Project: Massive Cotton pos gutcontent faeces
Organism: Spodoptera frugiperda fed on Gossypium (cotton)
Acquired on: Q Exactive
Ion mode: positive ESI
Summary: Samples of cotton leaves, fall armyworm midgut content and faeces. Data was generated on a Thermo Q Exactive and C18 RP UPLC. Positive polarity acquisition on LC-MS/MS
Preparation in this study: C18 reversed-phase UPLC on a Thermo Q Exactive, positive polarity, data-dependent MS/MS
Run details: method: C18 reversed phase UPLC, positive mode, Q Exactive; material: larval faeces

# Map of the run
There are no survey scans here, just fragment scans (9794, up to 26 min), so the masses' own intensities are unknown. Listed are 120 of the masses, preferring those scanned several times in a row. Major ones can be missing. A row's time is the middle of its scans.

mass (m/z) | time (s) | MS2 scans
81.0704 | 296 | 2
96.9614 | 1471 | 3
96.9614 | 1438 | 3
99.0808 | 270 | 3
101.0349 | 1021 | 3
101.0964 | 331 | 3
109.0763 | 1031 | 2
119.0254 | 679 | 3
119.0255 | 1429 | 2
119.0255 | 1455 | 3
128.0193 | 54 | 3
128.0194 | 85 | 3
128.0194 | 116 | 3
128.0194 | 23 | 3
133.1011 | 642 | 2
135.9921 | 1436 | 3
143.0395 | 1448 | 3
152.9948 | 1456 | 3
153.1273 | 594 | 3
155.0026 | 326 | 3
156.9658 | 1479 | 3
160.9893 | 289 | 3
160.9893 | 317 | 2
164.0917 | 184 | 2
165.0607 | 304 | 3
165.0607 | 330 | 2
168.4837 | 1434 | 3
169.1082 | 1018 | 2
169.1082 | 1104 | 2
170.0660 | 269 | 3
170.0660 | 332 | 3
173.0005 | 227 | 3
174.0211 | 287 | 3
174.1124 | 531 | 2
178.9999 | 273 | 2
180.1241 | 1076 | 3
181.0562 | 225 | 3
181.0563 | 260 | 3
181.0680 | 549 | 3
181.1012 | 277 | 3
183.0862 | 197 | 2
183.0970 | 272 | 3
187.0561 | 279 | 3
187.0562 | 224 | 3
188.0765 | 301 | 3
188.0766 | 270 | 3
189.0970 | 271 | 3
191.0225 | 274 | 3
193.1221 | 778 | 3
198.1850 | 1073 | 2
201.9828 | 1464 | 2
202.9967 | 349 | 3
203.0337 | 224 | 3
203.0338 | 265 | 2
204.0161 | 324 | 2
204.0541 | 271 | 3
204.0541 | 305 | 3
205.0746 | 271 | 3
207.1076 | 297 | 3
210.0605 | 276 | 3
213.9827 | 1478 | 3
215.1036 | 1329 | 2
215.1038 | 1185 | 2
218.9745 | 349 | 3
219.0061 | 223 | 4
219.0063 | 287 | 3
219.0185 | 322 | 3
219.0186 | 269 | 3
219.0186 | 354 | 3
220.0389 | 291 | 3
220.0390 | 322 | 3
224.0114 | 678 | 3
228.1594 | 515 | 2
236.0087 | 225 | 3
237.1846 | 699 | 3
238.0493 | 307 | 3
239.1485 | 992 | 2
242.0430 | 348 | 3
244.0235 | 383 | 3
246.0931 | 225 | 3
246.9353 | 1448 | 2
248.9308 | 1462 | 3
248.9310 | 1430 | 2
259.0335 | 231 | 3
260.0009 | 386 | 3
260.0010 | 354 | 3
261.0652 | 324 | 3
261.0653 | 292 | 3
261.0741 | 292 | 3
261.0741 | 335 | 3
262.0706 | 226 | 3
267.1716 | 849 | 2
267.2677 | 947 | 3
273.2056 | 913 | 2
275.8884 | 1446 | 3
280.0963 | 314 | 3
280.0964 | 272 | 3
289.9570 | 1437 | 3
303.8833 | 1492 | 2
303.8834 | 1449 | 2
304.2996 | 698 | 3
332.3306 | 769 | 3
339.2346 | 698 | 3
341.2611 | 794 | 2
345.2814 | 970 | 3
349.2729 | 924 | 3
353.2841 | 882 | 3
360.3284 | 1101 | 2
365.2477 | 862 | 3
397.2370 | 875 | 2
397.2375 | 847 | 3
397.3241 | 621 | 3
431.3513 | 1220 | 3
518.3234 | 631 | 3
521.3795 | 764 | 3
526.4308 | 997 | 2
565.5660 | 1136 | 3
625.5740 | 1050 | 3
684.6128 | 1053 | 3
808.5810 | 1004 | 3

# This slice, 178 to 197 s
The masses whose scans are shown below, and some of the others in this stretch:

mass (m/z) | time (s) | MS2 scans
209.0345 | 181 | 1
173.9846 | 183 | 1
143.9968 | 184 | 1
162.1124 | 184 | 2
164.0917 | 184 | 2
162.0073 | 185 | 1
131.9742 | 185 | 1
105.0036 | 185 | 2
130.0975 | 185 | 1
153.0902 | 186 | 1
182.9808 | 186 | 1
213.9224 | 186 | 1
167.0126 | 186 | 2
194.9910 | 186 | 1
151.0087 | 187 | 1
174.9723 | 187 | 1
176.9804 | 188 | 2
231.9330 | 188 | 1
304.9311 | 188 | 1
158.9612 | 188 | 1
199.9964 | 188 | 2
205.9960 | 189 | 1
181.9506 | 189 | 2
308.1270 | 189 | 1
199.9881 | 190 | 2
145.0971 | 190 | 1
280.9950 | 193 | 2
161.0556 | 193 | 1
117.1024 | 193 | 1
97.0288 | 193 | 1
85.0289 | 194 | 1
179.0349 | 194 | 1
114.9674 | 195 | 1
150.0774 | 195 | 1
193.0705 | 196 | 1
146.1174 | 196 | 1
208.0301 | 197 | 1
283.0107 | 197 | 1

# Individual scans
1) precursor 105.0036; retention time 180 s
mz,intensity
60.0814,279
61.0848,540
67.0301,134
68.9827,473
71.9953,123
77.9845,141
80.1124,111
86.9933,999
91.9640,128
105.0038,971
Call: Likely magnesium adduct ion: MgCH5O4+. This scan alone may not settle the call. Confidence 0.90.

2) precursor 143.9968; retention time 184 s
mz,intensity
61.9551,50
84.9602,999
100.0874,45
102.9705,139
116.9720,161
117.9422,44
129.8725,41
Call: Reads as inorganic or metal-containing ion. Confidence 0.80.

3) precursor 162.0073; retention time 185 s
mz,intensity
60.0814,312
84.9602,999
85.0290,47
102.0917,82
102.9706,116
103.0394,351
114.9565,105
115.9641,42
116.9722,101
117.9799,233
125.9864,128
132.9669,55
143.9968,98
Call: Reads as inorganic or metal-containing ion. This scan alone may not settle the call. Confidence 0.78.

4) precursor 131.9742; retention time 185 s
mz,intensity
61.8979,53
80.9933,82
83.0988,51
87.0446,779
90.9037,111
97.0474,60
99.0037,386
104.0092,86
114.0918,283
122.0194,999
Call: No formula scored well. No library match.

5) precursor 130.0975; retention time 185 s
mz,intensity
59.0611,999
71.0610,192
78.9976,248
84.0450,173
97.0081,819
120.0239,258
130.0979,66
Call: Ion formula C5H12N3O+; adduct and structure open. This scan alone may not settle the call. Confidence 0.95.

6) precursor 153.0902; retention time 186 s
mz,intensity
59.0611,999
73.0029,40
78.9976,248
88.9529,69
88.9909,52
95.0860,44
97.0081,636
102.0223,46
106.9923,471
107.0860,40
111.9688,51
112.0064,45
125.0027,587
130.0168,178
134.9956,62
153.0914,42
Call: Ion formula probably C9H13O2+. This scan alone may not settle the call. Much of the strong signal is not assigned to this ion.

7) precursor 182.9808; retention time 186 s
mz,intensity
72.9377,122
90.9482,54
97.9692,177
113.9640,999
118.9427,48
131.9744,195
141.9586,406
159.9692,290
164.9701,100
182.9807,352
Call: Reads as inorganic or metal-containing ion. Confidence 0.80.

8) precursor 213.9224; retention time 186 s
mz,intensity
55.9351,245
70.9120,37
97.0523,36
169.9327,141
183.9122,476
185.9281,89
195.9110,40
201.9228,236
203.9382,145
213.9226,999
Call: Reads as inorganic or metal-containing ion. Confidence 0.80.

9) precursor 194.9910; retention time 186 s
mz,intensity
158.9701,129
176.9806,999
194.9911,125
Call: Reads as inorganic or metal-containing ion. Confidence 0.80.

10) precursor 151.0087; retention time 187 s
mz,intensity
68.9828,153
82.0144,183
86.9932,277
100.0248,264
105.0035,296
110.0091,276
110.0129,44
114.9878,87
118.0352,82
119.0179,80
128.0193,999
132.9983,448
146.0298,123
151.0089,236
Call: Likely magnesium adduct ion: MgC3H6NO3Na+. Confidence 0.81.

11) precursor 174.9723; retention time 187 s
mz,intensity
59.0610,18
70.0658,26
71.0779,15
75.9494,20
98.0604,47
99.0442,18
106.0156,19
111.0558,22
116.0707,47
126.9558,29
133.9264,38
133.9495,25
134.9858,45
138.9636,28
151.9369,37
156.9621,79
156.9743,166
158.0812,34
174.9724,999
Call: Neutral losses: H2O to 156.9621. No formula scored well. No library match.

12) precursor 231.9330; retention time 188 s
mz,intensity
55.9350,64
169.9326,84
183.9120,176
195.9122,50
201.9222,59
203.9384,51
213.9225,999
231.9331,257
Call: Reads as inorganic or metal-containing ion. Confidence 0.80.

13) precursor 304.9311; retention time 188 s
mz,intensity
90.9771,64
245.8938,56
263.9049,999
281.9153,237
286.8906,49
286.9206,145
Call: Reads as inorganic or metal-containing ion. Confidence 0.80.

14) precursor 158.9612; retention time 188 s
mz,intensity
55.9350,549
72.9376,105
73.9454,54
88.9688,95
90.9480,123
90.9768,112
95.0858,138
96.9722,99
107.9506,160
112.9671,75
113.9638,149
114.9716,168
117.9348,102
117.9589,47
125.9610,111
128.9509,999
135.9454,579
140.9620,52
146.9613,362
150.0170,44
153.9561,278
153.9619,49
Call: Reads as inorganic or metal-containing ion. Confidence 0.80.

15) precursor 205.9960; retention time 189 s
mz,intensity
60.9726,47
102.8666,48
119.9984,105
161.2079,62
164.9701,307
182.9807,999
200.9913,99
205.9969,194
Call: Reads as inorganic or metal-containing ion. Confidence 0.80.

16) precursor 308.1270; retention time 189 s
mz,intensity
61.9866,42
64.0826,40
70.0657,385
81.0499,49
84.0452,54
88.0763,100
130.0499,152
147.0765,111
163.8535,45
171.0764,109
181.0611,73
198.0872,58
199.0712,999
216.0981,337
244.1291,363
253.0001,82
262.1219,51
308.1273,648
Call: Tentative formulas, best first: C11H22N3O5S+ 0.89. Top candidate: [M+H]+ of C11H21N3O5S. Assuming C11H22N3O5S+: fragment formulas: 244.1291 C10H18N3O4+, 199.0712 C8H11N2O4+, 70.0657 C4H8N+. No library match.

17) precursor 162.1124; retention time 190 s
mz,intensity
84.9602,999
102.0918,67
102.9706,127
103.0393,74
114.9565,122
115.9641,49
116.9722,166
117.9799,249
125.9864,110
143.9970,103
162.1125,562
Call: Assigned ions: 103.0393 C4H7O3+, 102.0918 C5H12NO+. Ion formula C7H16NO3+; adduct and structure open. Much of the strong signal is not assigned to this ion.

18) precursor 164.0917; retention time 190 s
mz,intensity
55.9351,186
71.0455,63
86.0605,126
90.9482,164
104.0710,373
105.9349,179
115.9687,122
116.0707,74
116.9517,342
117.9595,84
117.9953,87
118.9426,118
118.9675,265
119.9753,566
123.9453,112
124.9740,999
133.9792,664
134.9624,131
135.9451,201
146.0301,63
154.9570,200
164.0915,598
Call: Neutral losses: C2H4O2 to 104.0710. Ion formula C6H14NO4+; adduct and structure open. This scan alone may not settle the call. Much of the strong signal is not assigned to this ion.

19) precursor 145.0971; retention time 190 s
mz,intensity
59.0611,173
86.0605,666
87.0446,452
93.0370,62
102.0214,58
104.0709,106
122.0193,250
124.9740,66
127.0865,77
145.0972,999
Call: Assigned product ions: 104.0709 C4H10NO2+, 87.0446 C4H7O2+, 86.0605 C4H8NO+, 59.0611 C2H7N2+. Likely formula C6H12N2O2 ([M+H]+, ion C6H13N2O2+). Confidence 0.98. Class: Carboxylic acids and derivatives.
Chance of each structure for C6H12N2O2 [M+H]+:
- CC(N)=NCCCC(=O)O (in silico) 0.12
- none of these 0.88

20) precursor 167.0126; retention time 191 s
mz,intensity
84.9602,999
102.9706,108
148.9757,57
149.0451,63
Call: Reads as inorganic or metal-containing ion. Confidence 0.80.

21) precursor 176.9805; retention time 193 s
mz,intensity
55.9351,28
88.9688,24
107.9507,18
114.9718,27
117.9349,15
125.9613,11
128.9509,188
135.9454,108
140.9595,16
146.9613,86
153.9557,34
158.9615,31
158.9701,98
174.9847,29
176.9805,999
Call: Reads as inorganic or metal-containing ion. Confidence 0.80.

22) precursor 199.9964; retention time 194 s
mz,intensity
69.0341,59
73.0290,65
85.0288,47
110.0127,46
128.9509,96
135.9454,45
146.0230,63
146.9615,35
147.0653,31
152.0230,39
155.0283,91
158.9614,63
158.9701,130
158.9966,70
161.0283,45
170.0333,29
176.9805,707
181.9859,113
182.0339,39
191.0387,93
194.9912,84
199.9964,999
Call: Reads as inorganic or metal-containing ion. Confidence 0.80.

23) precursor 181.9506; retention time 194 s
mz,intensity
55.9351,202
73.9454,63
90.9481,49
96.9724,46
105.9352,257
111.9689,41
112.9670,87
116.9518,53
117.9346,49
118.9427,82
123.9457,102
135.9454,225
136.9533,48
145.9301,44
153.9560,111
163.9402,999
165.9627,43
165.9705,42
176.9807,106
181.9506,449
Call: Reads as inorganic or metal-containing ion. Confidence 0.80.

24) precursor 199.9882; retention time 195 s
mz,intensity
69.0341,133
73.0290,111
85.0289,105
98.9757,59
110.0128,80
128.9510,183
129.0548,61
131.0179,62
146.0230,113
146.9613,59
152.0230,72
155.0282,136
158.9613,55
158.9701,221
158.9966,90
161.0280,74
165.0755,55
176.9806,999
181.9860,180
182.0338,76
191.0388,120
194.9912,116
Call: Reads as inorganic or metal-containing ion. This scan alone may not settle the call. Confidence 0.78.

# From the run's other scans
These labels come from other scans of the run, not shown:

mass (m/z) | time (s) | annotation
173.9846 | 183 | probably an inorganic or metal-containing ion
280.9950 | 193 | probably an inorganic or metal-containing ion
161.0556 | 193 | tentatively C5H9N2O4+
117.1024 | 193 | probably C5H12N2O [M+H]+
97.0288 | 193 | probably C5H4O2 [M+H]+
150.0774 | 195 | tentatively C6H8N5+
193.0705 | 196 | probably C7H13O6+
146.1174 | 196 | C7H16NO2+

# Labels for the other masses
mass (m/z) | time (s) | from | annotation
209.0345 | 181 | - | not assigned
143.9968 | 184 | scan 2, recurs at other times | probably an inorganic or metal-containing ion (perhaps background, or a peak's tail)
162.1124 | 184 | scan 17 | probably C7H16NO3+ (the spectrum may be mixed)
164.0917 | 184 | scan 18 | probably C6H14NO4+ (the spectrum may be mixed)
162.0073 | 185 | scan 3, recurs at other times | probably an inorganic or metal-containing ion (perhaps background, or a peak's tail)
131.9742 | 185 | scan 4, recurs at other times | not assigned (perhaps background, or a peak's tail)
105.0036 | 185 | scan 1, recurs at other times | probably a magnesium adduct ion (perhaps background, or a peak's tail)
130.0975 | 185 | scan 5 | probably C5H12N3O+
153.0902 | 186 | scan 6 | tentatively C9H13O2+ (the spectrum may be mixed)
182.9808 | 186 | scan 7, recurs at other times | probably an inorganic or metal-containing ion (perhaps background, or a peak's tail)
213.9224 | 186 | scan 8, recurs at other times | probably an inorganic or metal-containing ion (perhaps background, or a peak's tail)
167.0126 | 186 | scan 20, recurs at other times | probably an inorganic or metal-containing ion (perhaps background, or a peak's tail)
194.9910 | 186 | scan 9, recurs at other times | probably an inorganic or metal-containing ion (perhaps background, or a peak's tail)
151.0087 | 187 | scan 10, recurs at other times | probably a magnesium adduct ion (perhaps background, or a peak's tail)
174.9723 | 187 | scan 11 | not assigned
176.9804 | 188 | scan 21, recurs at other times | probably an inorganic or metal-containing ion (perhaps background, or a peak's tail)
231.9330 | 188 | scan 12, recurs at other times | probably an inorganic or metal-containing ion (perhaps background, or a peak's tail)
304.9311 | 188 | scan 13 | probably an inorganic or metal-containing ion
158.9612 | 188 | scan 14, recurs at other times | probably an inorganic or metal-containing ion (perhaps background, or a peak's tail)
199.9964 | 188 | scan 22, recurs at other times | probably an inorganic or metal-containing ion (perhaps background, or a peak's tail)
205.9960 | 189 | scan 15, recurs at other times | probably an inorganic or metal-containing ion (perhaps background, or a peak's tail)
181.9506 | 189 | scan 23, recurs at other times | probably an inorganic or metal-containing ion (perhaps background, or a peak's tail)
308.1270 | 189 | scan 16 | not assigned
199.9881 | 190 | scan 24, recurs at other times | probably an inorganic or metal-containing ion (perhaps background, or a peak's tail)
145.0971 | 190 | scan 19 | probably C6H12N2O2 [M+H]+
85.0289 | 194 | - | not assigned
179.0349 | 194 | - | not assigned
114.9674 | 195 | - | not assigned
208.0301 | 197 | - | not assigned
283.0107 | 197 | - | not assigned